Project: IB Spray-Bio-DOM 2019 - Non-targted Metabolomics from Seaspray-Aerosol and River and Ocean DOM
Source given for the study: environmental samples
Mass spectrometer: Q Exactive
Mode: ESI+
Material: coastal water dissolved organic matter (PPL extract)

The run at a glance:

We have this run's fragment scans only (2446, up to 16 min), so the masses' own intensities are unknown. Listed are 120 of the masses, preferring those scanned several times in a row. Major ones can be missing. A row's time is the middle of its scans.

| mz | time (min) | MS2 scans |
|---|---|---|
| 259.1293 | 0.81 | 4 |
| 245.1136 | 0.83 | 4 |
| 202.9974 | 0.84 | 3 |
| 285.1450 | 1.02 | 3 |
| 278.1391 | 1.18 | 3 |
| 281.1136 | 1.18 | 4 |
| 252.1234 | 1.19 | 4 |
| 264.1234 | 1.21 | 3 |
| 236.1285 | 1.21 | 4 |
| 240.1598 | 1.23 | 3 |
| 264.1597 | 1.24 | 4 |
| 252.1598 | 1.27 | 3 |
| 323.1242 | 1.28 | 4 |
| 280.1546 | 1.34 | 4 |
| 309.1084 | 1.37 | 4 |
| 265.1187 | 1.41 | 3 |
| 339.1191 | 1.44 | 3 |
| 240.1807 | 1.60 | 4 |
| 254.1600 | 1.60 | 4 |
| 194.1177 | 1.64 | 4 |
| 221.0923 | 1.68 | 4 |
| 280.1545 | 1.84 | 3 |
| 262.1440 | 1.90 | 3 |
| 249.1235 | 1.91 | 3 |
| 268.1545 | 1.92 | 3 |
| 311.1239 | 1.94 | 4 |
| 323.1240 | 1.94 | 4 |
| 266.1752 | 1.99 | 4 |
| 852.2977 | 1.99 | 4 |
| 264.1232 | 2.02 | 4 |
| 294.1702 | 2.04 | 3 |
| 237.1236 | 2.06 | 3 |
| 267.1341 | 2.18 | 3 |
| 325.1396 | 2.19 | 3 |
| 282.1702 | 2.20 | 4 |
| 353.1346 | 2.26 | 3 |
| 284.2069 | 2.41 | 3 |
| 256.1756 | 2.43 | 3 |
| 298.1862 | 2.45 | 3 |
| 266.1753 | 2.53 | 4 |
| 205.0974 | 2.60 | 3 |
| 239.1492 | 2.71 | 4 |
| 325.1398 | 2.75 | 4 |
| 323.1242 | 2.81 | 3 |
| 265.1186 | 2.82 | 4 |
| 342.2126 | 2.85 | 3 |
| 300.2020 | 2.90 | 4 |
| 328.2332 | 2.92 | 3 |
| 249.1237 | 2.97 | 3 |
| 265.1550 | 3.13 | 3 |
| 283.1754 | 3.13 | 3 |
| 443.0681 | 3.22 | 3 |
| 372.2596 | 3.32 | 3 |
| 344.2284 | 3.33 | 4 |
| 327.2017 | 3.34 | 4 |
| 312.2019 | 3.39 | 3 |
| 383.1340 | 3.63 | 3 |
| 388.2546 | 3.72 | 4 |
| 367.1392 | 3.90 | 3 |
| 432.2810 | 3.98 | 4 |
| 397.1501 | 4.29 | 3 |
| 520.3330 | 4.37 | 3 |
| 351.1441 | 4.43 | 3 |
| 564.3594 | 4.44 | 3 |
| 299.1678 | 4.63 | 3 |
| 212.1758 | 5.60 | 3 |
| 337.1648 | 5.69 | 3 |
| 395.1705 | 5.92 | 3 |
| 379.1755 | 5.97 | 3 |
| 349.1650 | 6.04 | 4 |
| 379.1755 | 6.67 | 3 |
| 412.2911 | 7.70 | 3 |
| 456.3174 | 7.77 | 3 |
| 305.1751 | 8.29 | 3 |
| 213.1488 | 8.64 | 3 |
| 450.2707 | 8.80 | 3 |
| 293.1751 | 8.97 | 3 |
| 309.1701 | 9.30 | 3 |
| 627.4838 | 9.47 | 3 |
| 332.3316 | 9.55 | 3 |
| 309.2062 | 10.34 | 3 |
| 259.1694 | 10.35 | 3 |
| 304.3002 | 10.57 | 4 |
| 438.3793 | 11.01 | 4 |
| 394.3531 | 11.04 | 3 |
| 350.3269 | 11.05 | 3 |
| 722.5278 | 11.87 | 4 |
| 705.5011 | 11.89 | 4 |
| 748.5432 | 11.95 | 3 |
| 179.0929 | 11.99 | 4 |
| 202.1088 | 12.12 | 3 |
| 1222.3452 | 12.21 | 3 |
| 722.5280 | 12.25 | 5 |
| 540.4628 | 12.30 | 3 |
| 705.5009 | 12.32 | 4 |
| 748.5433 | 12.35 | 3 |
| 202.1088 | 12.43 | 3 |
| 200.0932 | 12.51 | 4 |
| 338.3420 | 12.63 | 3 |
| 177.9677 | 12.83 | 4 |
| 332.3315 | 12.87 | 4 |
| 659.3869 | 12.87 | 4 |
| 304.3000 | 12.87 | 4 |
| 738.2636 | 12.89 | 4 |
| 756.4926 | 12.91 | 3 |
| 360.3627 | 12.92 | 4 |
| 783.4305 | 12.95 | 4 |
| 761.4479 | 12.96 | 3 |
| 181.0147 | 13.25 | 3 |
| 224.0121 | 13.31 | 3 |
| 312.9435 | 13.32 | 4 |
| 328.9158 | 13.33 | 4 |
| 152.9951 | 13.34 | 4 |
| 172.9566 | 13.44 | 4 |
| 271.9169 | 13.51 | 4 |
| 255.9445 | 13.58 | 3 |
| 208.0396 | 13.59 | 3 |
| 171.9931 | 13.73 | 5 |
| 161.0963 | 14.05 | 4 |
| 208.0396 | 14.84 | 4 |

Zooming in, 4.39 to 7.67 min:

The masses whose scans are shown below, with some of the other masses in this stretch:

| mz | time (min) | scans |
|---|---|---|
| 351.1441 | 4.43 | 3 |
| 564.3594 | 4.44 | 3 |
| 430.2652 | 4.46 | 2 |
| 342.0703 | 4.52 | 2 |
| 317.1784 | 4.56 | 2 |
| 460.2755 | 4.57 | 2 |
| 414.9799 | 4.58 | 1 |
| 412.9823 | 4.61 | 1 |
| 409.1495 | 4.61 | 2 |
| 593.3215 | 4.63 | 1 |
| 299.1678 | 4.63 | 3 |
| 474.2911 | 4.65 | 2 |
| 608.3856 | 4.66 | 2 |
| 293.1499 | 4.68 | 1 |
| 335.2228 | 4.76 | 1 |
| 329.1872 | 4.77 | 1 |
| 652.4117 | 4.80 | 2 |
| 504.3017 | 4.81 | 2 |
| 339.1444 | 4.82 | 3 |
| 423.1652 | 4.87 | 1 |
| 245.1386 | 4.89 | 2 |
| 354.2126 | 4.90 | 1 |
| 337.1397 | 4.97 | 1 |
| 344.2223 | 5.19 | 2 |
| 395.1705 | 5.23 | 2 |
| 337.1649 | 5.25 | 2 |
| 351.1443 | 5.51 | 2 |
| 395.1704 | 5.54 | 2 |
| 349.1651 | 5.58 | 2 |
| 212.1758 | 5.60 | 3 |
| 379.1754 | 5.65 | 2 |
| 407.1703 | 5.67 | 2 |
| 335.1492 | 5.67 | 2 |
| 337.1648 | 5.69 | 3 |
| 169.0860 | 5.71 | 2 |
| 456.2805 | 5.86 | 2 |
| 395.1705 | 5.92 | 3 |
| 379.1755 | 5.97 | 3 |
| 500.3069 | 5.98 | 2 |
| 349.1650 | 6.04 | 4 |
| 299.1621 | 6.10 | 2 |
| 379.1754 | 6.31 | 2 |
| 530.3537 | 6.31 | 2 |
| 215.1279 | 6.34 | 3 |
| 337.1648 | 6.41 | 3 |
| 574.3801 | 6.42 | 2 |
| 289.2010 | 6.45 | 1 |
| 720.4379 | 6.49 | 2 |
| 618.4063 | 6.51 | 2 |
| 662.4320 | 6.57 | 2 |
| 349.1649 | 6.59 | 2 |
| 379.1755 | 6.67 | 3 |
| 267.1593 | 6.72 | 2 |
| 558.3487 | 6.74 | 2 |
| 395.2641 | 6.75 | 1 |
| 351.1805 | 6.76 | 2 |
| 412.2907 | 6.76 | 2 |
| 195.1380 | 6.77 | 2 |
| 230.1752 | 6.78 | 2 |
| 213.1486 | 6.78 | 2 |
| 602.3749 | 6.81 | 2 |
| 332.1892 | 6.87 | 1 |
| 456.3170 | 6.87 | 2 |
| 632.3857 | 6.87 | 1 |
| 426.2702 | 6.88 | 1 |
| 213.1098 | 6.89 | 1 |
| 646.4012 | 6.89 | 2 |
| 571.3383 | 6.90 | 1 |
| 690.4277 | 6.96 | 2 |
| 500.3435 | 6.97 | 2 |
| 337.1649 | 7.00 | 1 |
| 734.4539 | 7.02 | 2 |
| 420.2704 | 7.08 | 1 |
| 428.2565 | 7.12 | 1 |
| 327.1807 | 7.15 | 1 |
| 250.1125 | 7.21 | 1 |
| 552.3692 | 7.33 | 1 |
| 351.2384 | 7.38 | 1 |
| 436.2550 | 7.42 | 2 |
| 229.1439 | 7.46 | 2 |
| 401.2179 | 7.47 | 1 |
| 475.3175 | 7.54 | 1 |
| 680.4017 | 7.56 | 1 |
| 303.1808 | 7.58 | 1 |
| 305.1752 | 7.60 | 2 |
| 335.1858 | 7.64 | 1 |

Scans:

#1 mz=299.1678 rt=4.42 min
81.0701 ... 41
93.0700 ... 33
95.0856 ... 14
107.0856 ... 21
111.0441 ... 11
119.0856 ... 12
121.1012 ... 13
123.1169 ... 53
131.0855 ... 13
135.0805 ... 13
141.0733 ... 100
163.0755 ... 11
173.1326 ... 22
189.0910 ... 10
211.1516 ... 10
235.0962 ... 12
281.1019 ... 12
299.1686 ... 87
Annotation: Ion formula probably C16H27O3S+. A better scan would help confirm this. Estimated probability 0.72.
Peaks:
299.1686 C16H27O3S+ precursor
211.1516 C13H23S+ (loss of C3H4O3)
173.1326 C13H17+
163.0755 C10H11O2+
141.0733 C8H13S+
135.0805 C9H11O+
131.0855 C10H11+
123.1169 C9H15+
121.1012 C9H13+
119.0856 C9H11+
111.0441 C6H7O2+
107.0856 C8H11+
95.0856 C7H11+
93.0700 C7H9+
81.0701 C6H9+

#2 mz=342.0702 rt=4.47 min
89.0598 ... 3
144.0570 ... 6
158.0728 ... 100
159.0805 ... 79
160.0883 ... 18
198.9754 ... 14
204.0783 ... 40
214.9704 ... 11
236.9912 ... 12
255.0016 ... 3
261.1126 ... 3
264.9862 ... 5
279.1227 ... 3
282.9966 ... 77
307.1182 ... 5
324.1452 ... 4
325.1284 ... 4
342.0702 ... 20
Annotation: Ion formula probably C15H21BrNO3+. Estimated probability 0.65.
Peaks:
342.0702 C15H21BrNO3+ precursor
282.9966 C12H12BrO3+ (loss of C3H9N)
264.9862 C12H10BrO2+
236.9912 C11H10BrO+
214.9704 C8H8BrO2+
204.0783 C12H12O3+•
198.9754 C8H8BrO+
160.0883 C11H12O+•
159.0805 C11H11O+
158.0728 C11H10O+•

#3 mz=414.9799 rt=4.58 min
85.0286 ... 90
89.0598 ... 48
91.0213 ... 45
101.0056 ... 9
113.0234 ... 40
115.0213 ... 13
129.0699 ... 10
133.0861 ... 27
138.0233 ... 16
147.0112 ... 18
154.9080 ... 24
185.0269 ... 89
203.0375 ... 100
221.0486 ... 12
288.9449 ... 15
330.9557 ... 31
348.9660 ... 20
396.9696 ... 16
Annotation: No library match. Formula: undetermined. Mass differences fit H2O to 396.9696. Fragments with one fitting formula: 133.0861 C6H13O3+, 129.0699 C10H9+, 113.0234 C5H5O3+, 89.0598 C4H9O2+, 85.0286 C4H5O2+.

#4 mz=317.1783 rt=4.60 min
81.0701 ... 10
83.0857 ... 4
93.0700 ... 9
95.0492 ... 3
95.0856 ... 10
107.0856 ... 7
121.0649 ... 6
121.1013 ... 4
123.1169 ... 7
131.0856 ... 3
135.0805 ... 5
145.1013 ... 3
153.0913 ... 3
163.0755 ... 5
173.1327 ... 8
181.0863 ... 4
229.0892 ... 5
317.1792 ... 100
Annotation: Ion formula probably C16H29O4S+. Another ion of the same compound would help confirm this. Estimated probability 0.72.
Peaks:
317.1792 C16H29O4S+ precursor
229.0892 C11H17O3S+ (loss of C5H12O)
181.0863 C10H13O3+
173.1327 C13H17+
163.0755 C10H11O2+
153.0913 C9H13O2+
145.1013 C11H13+
135.0805 C9H11O+
131.0856 C10H11+
123.1169 C9H15+
121.1013 C9H13+
121.0649 C8H9O+
107.0856 C8H11+
95.0856 C7H11+
95.0492 C6H7O+
93.0700 C7H9+
83.0857 C6H11+
81.0701 C6H9+

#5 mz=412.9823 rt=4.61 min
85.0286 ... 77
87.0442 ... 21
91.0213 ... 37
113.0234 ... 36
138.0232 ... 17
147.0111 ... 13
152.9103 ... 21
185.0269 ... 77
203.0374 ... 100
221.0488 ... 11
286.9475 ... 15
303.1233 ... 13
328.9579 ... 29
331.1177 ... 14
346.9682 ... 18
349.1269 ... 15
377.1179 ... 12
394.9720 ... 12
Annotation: Likely metal adduct ion. Estimated probability 0.55.

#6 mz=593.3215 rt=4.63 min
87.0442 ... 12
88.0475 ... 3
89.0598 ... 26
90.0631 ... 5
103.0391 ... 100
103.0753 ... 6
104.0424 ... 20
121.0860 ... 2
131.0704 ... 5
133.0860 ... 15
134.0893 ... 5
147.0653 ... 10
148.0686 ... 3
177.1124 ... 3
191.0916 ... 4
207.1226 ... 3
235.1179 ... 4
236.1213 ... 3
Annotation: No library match. Ranked ion formulas (unconfirmed): C34H45N2O7+, score 0.11. Fragments with one fitting formula: 147.0653 C6H11O4+, 133.0860 C6H13O3+, 131.0704 C6H11O3+, 103.0753 C5H11O2+, 103.0391 C4H7O3+, 89.0598 C4H9O2+, 87.0442 C4H7O2+.

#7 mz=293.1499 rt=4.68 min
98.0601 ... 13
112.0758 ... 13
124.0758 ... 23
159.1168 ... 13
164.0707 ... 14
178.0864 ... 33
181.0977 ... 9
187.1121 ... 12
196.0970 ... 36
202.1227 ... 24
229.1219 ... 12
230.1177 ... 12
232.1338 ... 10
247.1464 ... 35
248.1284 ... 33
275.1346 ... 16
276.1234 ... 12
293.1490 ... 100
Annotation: C15H21N2O4+; most likely C15H20N2O4 as [M+H]+. No structure assigned. Estimated probability 0.72.
Peaks:
293.1490 C15H21N2O4+ precursor
276.1234 C15H18NO4+ (loss of NH3)
248.1284 C14H18NO3+ (loss of CH3NO)
232.1338 C14H18NO2+ (loss of CH3NO2)
230.1177 C14H16NO2+ (loss of CH5NO2)
202.1227 C13H16NO+ (loss of C2H5NO3)
196.0970 C10H14NO3+ (loss of C5H7NO)
187.1121 C13H15O+
181.0977 C9H13N2O2+
178.0864 C10H12NO2+
164.0707 C9H10NO2+
159.1168 C12H15+
124.0758 C7H10NO+
112.0758 C6H10NO+
98.0601 C5H8NO+

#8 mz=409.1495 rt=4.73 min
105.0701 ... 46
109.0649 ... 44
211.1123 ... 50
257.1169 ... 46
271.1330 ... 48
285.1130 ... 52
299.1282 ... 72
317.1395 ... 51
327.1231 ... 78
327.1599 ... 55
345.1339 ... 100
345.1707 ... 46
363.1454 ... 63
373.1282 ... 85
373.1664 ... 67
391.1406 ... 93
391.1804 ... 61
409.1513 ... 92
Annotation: Tentatively Eurycomanone, C=C1C(O)C2(O)OCC34C(CC5C(C)=CC(=O)C(O)C5(C)C23)OC(=O)C(O)C14O or a related isomer (C20H24O9, [M+H]+). Estimated probability 0.54.
Ranked candidates for C20H24O9 [M+H]+:
Eurycomanone, C=C1C(O)C2(O)OCC34C(CC5C(C)=CC(=O)C(O)C5(C)C23)OC(=O)C(O)C14O: 0.18
CC1C(=O)OC2C(O)C34C5CC(C(C)(C)C)C36CC(=O)OC6OC4(C(=O)O5)C12O: 0.09
CC1=CC(=O)C(O)C2(C)C1CC1OC(=O)C(O)C3(O)C(C)C4(O)C(=O)OCC13C42: 0.07
not listed: 0.66
Peaks:
409.1513 C20H25O9+ precursor
391.1406 C20H23O8+ (loss of H2O)
373.1282 C20H21O7+ (loss of 2 H2O)
363.1454 C19H23O7+ (loss of CH2O2)
345.1339 C19H21O6+ (loss of CH2O2 + H2O)
327.1231 C19H19O5+
317.1395 C18H21O5+ (loss of C2H4O4)
299.1282 C18H19O4+
285.1130 C17H17O4+
271.1330 C17H19O3+
257.1169 C16H17O3+
211.1123 C15H15O+
109.0649 C7H9O+
105.0701 C8H9+

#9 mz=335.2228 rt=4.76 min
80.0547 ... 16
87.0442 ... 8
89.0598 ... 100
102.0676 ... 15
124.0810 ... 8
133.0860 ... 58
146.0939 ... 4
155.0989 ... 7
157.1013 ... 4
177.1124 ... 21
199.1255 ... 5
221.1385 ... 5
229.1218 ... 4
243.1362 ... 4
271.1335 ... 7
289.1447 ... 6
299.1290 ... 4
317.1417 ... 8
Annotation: C20H31O4+; most likely C20H30O4 as [M+H]+. No structure assigned. Estimated probability 0.79.
Ranked candidates for C20H30O4 [M+H]+:
Prostaglandin J2, CCCCCC(O)C=CC1C(=O)C=CC1CC=CCCCC(=O)O: 0.10
not listed: 0.90
Peaks:
87.0442 C4H7O2+

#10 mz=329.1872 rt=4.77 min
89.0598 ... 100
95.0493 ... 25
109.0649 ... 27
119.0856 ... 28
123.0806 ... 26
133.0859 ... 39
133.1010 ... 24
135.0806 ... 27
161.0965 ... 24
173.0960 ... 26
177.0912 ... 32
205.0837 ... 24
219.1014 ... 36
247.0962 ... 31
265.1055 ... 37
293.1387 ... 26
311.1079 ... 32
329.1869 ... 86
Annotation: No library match. Formula: undetermined. Fragments with one fitting formula: 135.0806 C9H11O+, 133.1010 C10H13+, 133.0859 C6H13O3+, 123.0806 C8H11O+, 119.0856 C9H11+, 109.0649 C7H9O+, 95.0493 C6H7O+, 89.0598 C4H9O2+.

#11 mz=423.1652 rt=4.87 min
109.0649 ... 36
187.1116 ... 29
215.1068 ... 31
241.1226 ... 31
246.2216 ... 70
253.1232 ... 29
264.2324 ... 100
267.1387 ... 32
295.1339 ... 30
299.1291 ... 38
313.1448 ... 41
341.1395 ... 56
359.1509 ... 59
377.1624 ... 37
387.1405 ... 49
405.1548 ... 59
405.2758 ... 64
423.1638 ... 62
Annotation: C21H27O9+; most likely C21H26O9 as [M+H]+. No structure assigned. Estimated probability 0.90.
Peaks:
423.1638 C21H27O9+ precursor
405.1548 C21H25O8+ (loss of H2O)
341.1395 C20H21O5+
313.1448 C19H21O4+
299.1291 C18H19O4+
295.1339 C19H19O3+
267.1387 C18H19O2+
253.1232 C17H17O2+
241.1226 C16H17O2+
215.1068 C14H15O2+
187.1116 C13H15O+
109.0649 C7H9O+

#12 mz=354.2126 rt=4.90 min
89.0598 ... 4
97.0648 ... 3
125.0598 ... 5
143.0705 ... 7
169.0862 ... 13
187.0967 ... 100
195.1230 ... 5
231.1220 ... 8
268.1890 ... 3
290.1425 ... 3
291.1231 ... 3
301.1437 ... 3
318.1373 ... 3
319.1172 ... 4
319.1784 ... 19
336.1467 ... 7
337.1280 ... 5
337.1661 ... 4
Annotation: C15H32NO8+; most likely C15H28O8 as [M+NH4]+. No structure assigned. A better scan would help confirm this. Estimated probability 0.76.
Peaks:
195.1230 C8H19O5+
187.0967 C9H15O4+
169.0862 C9H13O3+
143.0705 C7H11O3+
125.0598 C7H9O2+

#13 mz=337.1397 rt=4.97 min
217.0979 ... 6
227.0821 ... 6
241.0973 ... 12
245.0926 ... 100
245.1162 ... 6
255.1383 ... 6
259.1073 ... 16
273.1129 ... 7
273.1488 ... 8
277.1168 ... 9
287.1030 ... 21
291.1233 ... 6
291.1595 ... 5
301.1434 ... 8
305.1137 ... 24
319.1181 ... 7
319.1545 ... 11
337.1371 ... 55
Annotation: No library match. Ranked ion formulas (unconfirmed): C16H21N2O6+, score 0.44. Mass differences fit CH4O to 305.1137.

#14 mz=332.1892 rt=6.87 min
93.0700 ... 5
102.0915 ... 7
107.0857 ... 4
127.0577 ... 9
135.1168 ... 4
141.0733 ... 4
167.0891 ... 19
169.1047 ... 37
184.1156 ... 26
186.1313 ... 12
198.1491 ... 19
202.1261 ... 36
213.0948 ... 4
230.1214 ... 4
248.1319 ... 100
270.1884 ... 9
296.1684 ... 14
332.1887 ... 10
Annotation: C16H30NO4S+; most likely C16H29NO4S as [M+H]+. No structure assigned. Estimated probability 0.91.
Peaks:
332.1887 C16H30NO4S+ precursor
296.1684 C16H26NO2S+ (loss of 2 H2O)
270.1884 C15H28NOS+ (loss of CH2O3)
248.1319 C11H22NO3S+ (loss of C5H8O)
230.1214 C11H20NO2S+
213.0948 C11H17O2S+
202.1261 C10H20NOS+
198.1491 C11H20NO2+
186.1313 C10H20NS+
184.1156 C10H18NS+
169.1047 C10H17S+
167.0891 C10H15S+
127.0577 C7H11S+
107.0857 C8H11+
102.0915 C5H12NO+
93.0700 C7H9+

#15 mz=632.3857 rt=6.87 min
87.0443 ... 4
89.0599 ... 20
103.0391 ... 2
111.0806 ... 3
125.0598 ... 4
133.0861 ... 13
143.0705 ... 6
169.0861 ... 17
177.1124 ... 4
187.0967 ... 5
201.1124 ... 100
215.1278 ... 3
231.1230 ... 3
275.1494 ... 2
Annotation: C28H58NO14+; most likely C28H54O14 as [M+NH4]+. No structure assigned. Estimated probability 0.99.
Ranked candidates for C28H54O14 [M+NH4]+:
COC(=O)CCCCCC(=O)OCCOCCOCCOCCOCCOCCOCCOCCOCCOCCO (in silico): 0.09
O=C(O)CCCCCCC(=O)OCCOCCOCCOCCOCCOCCOCCOCCOCCOCCO (in silico): 0.03
not listed: 0.88
Peaks:
201.1124 C10H17O4+
187.0967 C9H15O4+
169.0861 C9H13O3+
143.0705 C7H11O3+
133.0861 C6H13O3+
125.0598 C7H9O2+
89.0599 C4H9O2+
87.0443 C4H7O2+

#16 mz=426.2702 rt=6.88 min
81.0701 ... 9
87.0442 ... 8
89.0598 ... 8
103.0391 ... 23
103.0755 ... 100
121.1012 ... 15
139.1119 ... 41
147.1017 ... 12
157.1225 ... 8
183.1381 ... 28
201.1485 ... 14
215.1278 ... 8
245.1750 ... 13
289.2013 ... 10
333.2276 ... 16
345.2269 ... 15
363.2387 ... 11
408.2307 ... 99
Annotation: C19H40NO9+; most likely C19H36O9 as [M+NH4]+. No structure assigned. Estimated probability 0.94.
Peaks:
363.2387 C18H35O7+ (loss of CH5NO2)
345.2269 C18H33O6+
333.2276 C17H33O6+ (loss of C2H7NO3)
289.2013 C15H29O5+
245.1750 C13H25O4+
215.1278 C11H19O4+
201.1485 C11H21O3+
183.1381 C11H19O2+
157.1225 C9H17O2+
147.1017 C7H15O3+
139.1119 C9H15O+
121.1012 C9H13+
103.0755 C5H11O2+
103.0391 C4H7O3+
89.0598 C4H9O2+
87.0442 C4H7O2+
81.0701 C6H9+

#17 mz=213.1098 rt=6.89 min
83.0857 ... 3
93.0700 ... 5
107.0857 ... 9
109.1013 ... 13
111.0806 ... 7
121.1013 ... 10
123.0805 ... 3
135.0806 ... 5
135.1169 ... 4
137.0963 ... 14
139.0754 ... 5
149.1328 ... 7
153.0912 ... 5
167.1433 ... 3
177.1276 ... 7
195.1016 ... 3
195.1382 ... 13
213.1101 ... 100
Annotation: Ion formula probably C9H18NaO4+. Estimated probability 0.75.
Peaks:
213.1101 C9H18NaO4+ precursor
153.0912 C9H13O2+
139.0754 C8H11O2+
137.0963 C9H13O+
135.0806 C9H11O+
123.0805 C8H11O+
121.1013 C9H13+
111.0806 C7H11O+
109.1013 C8H13+
107.0857 C8H11+
93.0700 C7H9+
83.0857 C6H11+

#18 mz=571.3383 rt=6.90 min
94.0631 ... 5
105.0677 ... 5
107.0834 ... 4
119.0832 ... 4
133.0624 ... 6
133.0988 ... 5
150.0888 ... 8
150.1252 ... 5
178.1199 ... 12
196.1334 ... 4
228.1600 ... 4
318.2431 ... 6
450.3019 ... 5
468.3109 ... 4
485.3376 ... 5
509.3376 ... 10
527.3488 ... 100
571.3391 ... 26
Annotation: C32H47N2O7+; most likely C32H46N2O7 as [M+H]+. No structure assigned. Estimated probability 0.90.
Peaks:
571.3391 C32H47N2O7+ precursor
527.3488 C31H47N2O5+ (loss of CO2)
509.3376 C31H45N2O4+ (loss of CH2O3)
485.3376 C29H45N2O4+ (loss of C3H2O3)
468.3109 C29H42NO4+
450.3019 C29H40NO3+
318.2431 C20H32NO2+
196.1334 C11H18NO2+

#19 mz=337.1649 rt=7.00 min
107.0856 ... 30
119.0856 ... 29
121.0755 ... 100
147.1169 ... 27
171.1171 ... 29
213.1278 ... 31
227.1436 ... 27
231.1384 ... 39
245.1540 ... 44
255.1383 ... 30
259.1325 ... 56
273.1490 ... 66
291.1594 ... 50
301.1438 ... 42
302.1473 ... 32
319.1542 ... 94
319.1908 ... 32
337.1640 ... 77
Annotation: C18H25O6+; most likely C18H24O6 as [M+H]+. No structure assigned. Estimated probability 0.97.
Peaks:
337.1640 C18H25O6+ precursor
319.1542 C18H23O5+ (loss of H2O)
301.1438 C18H21O4+ (loss of 2 H2O)
291.1594 C17H23O4+ (loss of CH2O2)
273.1490 C17H21O3+ (loss of CH2O2 + H2O)
259.1325 C16H19O3+ (loss of C2H6O3)
255.1383 C17H19O2+
245.1540 C16H21O2+ (loss of C2H4O4)
231.1384 C15H19O2+
227.1436 C16H19O+
213.1278 C15H17O+
171.1171 C13H15+
147.1169 C11H15+
119.0856 C9H11+
107.0856 C8H11+

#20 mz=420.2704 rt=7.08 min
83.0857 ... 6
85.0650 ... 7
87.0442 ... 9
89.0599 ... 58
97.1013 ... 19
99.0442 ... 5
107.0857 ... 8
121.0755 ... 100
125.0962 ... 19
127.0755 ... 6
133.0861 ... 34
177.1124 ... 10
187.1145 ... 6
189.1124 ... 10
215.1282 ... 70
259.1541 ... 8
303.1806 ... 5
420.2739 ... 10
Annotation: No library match. Formula: undetermined. Fragments with one fitting formula: 133.0861 C6H13O3+, 127.0755 C7H11O2+, 125.0962 C8H13O+, 107.0857 C8H11+, 99.0442 C5H7O2+, 97.1013 C7H13+, 89.0599 C4H9O2+, 87.0442 C4H7O2+, 85.0650 C5H9O+, 83.0857 C6H11+.

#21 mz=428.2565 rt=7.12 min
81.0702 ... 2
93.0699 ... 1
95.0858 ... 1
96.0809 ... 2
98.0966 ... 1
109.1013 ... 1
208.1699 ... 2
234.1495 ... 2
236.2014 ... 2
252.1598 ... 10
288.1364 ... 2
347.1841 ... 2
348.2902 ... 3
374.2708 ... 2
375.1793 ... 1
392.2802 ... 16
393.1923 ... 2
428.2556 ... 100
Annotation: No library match. Formula: undetermined. Mass differences fit HCl to 392.2802, HPO3 to 348.2902. Fragments with one fitting formula: 109.1013 C8H13+, 98.0966 C6H12N+, 96.0809 C6H10N+, 95.0858 C7H11+, 93.0699 C7H9+, 81.0702 C6H9+.

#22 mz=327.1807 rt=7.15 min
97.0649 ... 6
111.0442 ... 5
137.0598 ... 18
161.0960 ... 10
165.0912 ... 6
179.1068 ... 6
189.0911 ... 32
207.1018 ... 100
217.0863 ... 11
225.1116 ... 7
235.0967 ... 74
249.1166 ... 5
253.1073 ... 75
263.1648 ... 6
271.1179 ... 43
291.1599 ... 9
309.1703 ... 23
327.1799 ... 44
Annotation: C17H27O6+; most likely C17H26O6 as [M+H]+. No structure assigned. Estimated probability 0.81.
Peaks:
327.1799 C17H27O6+ precursor
309.1703 C17H25O5+ (loss of H2O)
291.1599 C17H23O4+ (loss of 2 H2O)
271.1179 C13H19O6+ (loss of C4H8)
263.1648 C16H23O3+ (loss of CH2O2 + H2O)
253.1073 C13H17O5+ (loss of C4H10O)
225.1116 C12H17O4+
207.1018 C12H15O3+
179.1068 C11H15O2+
165.0912 C10H13O2+
161.0960 C11H13O+
137.0598 C8H9O2+
111.0442 C6H7O2+
97.0649 C6H9O+

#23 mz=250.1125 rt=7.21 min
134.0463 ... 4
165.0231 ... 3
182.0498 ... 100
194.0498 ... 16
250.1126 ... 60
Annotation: Tentatively N-(3-methylbut-2-enyl)-2-methylsulfanyl-7H-purin-6-amine, CSc1nc(NCC=C(C)C)c2[nH]cnc2n1 (C11H15N5S, [M+H]+). Estimated probability 0.61.
Ranked candidates for C11H15N5S [M+H]+:
N-(3-methylbut-2-enyl)-2-methylsulfanyl-7H-purin-6-amine, CSc1nc(NCC=C(C)C)c2[nH]cnc2n1: 0.61
not listed: 0.39
Peaks:
250.1126 C11H16N5S+ precursor
194.0498 C7H8N5S+ (loss of C4H8)
182.0498 C6H8N5S+ (loss of C5H8)

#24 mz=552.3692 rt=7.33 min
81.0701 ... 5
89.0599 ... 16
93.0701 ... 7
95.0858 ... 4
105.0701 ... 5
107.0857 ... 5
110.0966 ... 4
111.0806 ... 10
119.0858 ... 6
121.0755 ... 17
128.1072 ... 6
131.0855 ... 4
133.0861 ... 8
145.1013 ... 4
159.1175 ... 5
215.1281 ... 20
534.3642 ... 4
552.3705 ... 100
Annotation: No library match. Formula: undetermined. Fragments with one fitting formula: 159.1175 C12H15+, 145.1013 C11H13+, 133.0861 C6H13O3+, 131.0855 C10H11+, 128.1072 C7H14NO+, 119.0858 C9H11+, 111.0806 C7H11O+, 110.0966 C7H12N+, 107.0857 C8H11+, 105.0701 C8H9+, 95.0858 C7H11+, 93.0701 C7H9+, 89.0599 C4H9O2+, 81.0701 C6H9+.

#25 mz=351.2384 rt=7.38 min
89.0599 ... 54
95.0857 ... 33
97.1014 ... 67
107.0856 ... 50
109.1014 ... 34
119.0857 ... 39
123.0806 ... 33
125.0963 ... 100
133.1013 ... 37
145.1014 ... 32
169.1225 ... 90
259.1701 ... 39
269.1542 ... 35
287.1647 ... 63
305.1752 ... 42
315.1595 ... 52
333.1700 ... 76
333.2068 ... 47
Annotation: C17H35O7+; most likely C17H34O7 as [M+H]+. No structure assigned. Estimated probability 0.90.
Peaks:
169.1225 C10H17O2+
145.1014 C11H13+
133.1013 C10H13+
125.0963 C8H13O+
123.0806 C8H11O+
119.0857 C9H11+
109.1014 C8H13+
107.0856 C8H11+
97.1014 C7H13+
95.0857 C7H11+
89.0599 C4H9O2+

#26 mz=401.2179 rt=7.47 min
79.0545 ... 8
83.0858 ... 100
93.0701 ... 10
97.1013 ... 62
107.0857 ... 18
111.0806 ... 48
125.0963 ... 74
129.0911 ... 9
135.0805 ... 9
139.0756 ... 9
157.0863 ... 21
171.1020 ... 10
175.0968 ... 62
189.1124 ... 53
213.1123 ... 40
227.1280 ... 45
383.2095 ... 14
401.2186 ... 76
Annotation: Ion formula probably C20H33O8+. Estimated probability 0.70.
Peaks:
401.2186 C20H33O8+ precursor
227.1280 C12H19O4+
213.1123 C11H17O4+
189.1124 C9H17O4+
175.0968 C8H15O4+
171.1020 C9H15O3+
157.0863 C8H13O3+
139.0756 C8H11O2+
135.0805 C9H11O+
129.0911 C7H13O2+
125.0963 C8H13O+
111.0806 C7H11O+
107.0857 C8H11+
97.1013 C7H13+
93.0701 C7H9+
83.0858 C6H11+
79.0545 C6H7+

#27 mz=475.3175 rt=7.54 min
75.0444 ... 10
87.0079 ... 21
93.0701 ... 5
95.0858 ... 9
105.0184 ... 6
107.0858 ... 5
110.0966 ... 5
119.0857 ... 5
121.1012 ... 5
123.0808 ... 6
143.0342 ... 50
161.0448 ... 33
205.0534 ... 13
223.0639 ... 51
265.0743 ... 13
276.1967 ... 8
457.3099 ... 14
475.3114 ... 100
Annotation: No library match. Ranked ion formulas (unconfirmed): C27H43N2O5+, score 0.76. Assuming C27H43N2O5+: fragments: 276.1967 C17H26NO2+, 161.0448 C6H9O5+, 143.0342 C6H7O4+, 123.0808 C8H11O+, 121.1012 C9H13+, 119.0857 C9H11+, 110.0966 C7H12N+, 107.0858 C8H11+, 105.0184 C3H5O4+, 95.0858 C7H11+, 93.0701 C7H9+, 87.0079 C3H3O3+, 75.0444 C3H7O2+.

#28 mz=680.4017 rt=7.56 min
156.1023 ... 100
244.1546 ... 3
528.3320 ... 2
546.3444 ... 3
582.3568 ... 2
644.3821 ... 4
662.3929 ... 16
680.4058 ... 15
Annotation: Ion formula probably C36H58NO11+. Estimated probability 0.61.
Peaks:
680.4058 C36H58NO11+ precursor
662.3929 C36H56NO10+ (loss of H2O)
156.1023 C8H14NO2+

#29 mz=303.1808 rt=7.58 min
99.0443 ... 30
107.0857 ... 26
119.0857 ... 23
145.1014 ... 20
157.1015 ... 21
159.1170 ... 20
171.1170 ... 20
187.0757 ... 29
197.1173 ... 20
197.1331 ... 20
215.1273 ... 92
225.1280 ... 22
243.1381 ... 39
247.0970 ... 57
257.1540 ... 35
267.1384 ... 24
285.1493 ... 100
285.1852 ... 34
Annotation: C15H27O6+; most likely C15H26O6 as [M+H]+. No structure assigned. Estimated probability 0.85.
Ranked candidates for C15H26O6 [M+H]+:
O=C1CCCCCCCC(=O)OCCOCCOCCO1 (in silico): 0.16
not listed: 0.84
Peaks:
215.1273 C11H19O4+ (loss of C4H8O2)
197.1173 C11H17O3+
187.0757 C12H11O2+
171.1170 C13H15+
159.1170 C12H15+
157.1015 C12H13+
145.1014 C11H13+
119.0857 C9H11+
107.0857 C8H11+
99.0443 C5H7O2+

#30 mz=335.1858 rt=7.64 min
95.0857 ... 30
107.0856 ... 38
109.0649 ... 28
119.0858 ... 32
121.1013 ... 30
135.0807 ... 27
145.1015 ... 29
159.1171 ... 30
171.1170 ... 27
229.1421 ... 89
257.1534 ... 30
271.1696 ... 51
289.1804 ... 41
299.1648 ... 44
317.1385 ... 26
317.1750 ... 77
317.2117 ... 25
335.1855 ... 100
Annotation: Composition C19H27O5+; not identified further. Estimated probability 1.00.
Peaks:
335.1855 C19H27O5+ precursor
317.1750 C19H25O4+ (loss of H2O)
299.1648 C19H23O3+ (loss of 2 H2O)
289.1804 C18H25O3+ (loss of CH2O2)
271.1696 C18H23O2+ (loss of CH2O2 + H2O)
257.1534 C17H21O2+ (loss of C2H6O3)
171.1170 C13H15+
159.1171 C12H15+
145.1015 C11H13+
135.0807 C9H11O+
121.1013 C9H13+
119.0858 C9H11+
109.0649 C7H9O+
107.0856 C8H11+
95.0857 C7H11+

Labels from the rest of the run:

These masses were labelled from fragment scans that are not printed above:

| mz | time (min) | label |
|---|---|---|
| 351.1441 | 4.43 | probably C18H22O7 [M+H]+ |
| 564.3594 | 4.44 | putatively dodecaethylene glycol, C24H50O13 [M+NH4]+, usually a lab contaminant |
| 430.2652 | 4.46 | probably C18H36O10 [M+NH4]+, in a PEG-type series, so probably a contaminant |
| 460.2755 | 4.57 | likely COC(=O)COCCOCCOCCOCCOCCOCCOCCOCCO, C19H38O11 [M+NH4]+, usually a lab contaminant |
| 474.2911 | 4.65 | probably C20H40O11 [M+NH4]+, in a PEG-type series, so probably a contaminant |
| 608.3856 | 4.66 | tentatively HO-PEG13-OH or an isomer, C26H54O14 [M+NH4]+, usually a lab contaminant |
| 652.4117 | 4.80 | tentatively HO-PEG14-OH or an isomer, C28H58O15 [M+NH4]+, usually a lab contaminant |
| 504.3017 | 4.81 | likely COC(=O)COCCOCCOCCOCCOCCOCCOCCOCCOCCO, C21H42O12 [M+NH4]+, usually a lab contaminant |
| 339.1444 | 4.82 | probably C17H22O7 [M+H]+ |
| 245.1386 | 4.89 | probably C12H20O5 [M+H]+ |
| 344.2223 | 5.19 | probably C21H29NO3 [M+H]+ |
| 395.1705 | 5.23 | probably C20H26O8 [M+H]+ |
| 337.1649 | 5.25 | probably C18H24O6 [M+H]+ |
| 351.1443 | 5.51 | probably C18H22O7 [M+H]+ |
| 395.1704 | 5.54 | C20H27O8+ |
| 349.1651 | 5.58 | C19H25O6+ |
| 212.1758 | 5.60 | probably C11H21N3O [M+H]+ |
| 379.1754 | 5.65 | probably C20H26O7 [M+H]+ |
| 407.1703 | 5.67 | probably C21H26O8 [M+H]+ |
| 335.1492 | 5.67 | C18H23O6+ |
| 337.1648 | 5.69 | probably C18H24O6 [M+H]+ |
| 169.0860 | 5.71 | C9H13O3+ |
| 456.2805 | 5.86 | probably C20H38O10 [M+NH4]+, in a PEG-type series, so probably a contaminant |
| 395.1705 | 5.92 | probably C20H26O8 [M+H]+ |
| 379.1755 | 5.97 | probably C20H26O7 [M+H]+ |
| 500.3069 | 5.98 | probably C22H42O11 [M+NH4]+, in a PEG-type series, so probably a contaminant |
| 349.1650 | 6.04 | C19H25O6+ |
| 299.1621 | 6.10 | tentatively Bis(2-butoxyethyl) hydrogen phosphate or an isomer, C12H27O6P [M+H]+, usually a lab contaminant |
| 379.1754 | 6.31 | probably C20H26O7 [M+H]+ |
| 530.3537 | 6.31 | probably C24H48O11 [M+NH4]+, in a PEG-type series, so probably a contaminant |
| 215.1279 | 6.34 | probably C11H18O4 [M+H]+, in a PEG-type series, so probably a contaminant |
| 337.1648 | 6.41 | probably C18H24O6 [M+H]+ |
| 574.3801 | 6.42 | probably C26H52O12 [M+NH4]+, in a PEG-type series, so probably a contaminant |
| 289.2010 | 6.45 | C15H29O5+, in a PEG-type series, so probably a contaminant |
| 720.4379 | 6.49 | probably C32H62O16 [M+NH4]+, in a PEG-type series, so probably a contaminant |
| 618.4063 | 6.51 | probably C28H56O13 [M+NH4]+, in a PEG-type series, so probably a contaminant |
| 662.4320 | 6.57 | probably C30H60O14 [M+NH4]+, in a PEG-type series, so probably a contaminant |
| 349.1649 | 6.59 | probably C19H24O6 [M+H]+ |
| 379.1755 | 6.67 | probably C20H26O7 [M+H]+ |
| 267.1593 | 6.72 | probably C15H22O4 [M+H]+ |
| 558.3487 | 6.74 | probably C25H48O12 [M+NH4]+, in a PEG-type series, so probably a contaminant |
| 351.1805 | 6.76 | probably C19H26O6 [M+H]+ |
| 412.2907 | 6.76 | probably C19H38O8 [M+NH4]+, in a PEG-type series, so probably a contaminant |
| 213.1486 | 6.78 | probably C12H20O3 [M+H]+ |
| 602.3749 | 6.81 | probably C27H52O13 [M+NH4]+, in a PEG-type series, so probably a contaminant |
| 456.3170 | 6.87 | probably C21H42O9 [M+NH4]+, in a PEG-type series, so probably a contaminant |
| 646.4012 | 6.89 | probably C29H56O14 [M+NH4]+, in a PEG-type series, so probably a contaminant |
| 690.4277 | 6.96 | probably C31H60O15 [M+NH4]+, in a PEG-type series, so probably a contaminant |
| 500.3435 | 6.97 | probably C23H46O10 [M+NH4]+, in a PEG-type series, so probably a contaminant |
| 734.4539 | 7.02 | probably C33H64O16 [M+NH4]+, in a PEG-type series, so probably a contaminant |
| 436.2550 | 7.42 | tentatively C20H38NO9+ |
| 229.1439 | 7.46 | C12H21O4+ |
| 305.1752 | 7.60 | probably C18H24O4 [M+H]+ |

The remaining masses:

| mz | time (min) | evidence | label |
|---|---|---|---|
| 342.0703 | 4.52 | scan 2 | tentatively C15H21BrNO3+ |
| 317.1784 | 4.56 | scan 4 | tentatively C16H29O4S+ |
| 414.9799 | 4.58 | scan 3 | unknown |
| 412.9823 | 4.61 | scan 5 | probably a metal adduct ion |
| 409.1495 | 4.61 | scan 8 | tentatively Eurycomanone or an isomer, C20H24O9 [M+H]+ |
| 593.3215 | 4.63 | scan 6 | unknown |
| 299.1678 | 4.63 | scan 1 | tentatively C16H27O3S+ |
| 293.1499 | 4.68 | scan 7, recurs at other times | probably C15H20N2O4 [M+H]+ (perhaps background, or a peak's tail) |
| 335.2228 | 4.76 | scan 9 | probably C20H30O4 [M+H]+ |
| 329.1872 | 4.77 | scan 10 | unknown |
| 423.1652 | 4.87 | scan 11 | probably C21H26O9 [M+H]+ |
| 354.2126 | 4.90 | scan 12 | probably C15H28O8 [M+NH4]+, in a PEG-type series, so probably a contaminant |
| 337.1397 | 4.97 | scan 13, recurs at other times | unknown (perhaps background, or a peak's tail) |
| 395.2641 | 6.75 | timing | probably [M+H]+ of the molecule that gives 412.2907 (C19H38O8), in a PEG-type series, so probably a contaminant |
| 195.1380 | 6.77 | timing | probably [M+H-H2O]+ of the molecule that gives 213.1486 (C12H20O3) |
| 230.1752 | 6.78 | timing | probably [M+NH4]+ of the molecule that gives 213.1486 (C12H20O3) |
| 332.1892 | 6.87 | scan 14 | probably C16H29NO4S [M+H]+ |
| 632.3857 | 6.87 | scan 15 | probably C28H54O14 [M+NH4]+, in a PEG-type series, so probably a contaminant |
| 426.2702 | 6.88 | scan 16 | probably C19H36O9 [M+NH4]+, in a PEG-type series, so probably a contaminant |
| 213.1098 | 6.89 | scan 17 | tentatively C9H18NaO4+ |
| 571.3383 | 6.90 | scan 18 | probably C32H46N2O7 [M+H]+ |
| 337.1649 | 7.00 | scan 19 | probably C18H24O6 [M+H]+ |
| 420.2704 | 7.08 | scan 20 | unknown |
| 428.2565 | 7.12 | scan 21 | unknown |
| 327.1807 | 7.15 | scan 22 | probably C17H26O6 [M+H]+ |
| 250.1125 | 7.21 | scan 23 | tentatively N-(3-methylbut-2-enyl)-2-methylsulfanyl-7H-purin-6-amine, C11H15N5S [M+H]+ |
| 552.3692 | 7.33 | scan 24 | unknown |
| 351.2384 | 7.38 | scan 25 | probably C17H34O7 [M+H]+ |
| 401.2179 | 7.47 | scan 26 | tentatively C20H33O8+ |
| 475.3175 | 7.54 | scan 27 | unknown |
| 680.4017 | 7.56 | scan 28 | tentatively C36H58NO11+ |
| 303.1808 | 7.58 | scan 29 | probably C15H26O6 [M+H]+ |
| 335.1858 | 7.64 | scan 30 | C19H27O5+ |

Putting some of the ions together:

- At 6.76 min, 2 masses probably come from one molecule, C19H38O8, in a PEG-type series, so probably a contaminant: 412.2907 [M+NH4]+ and 395.2641 [M+H]+.
- At 6.78 min, 3 masses probably come from one molecule, C12H20O3: 213.1486 [M+H]+, 230.1752 [M+NH4]+ and 195.1380 [M+H-H2O]+.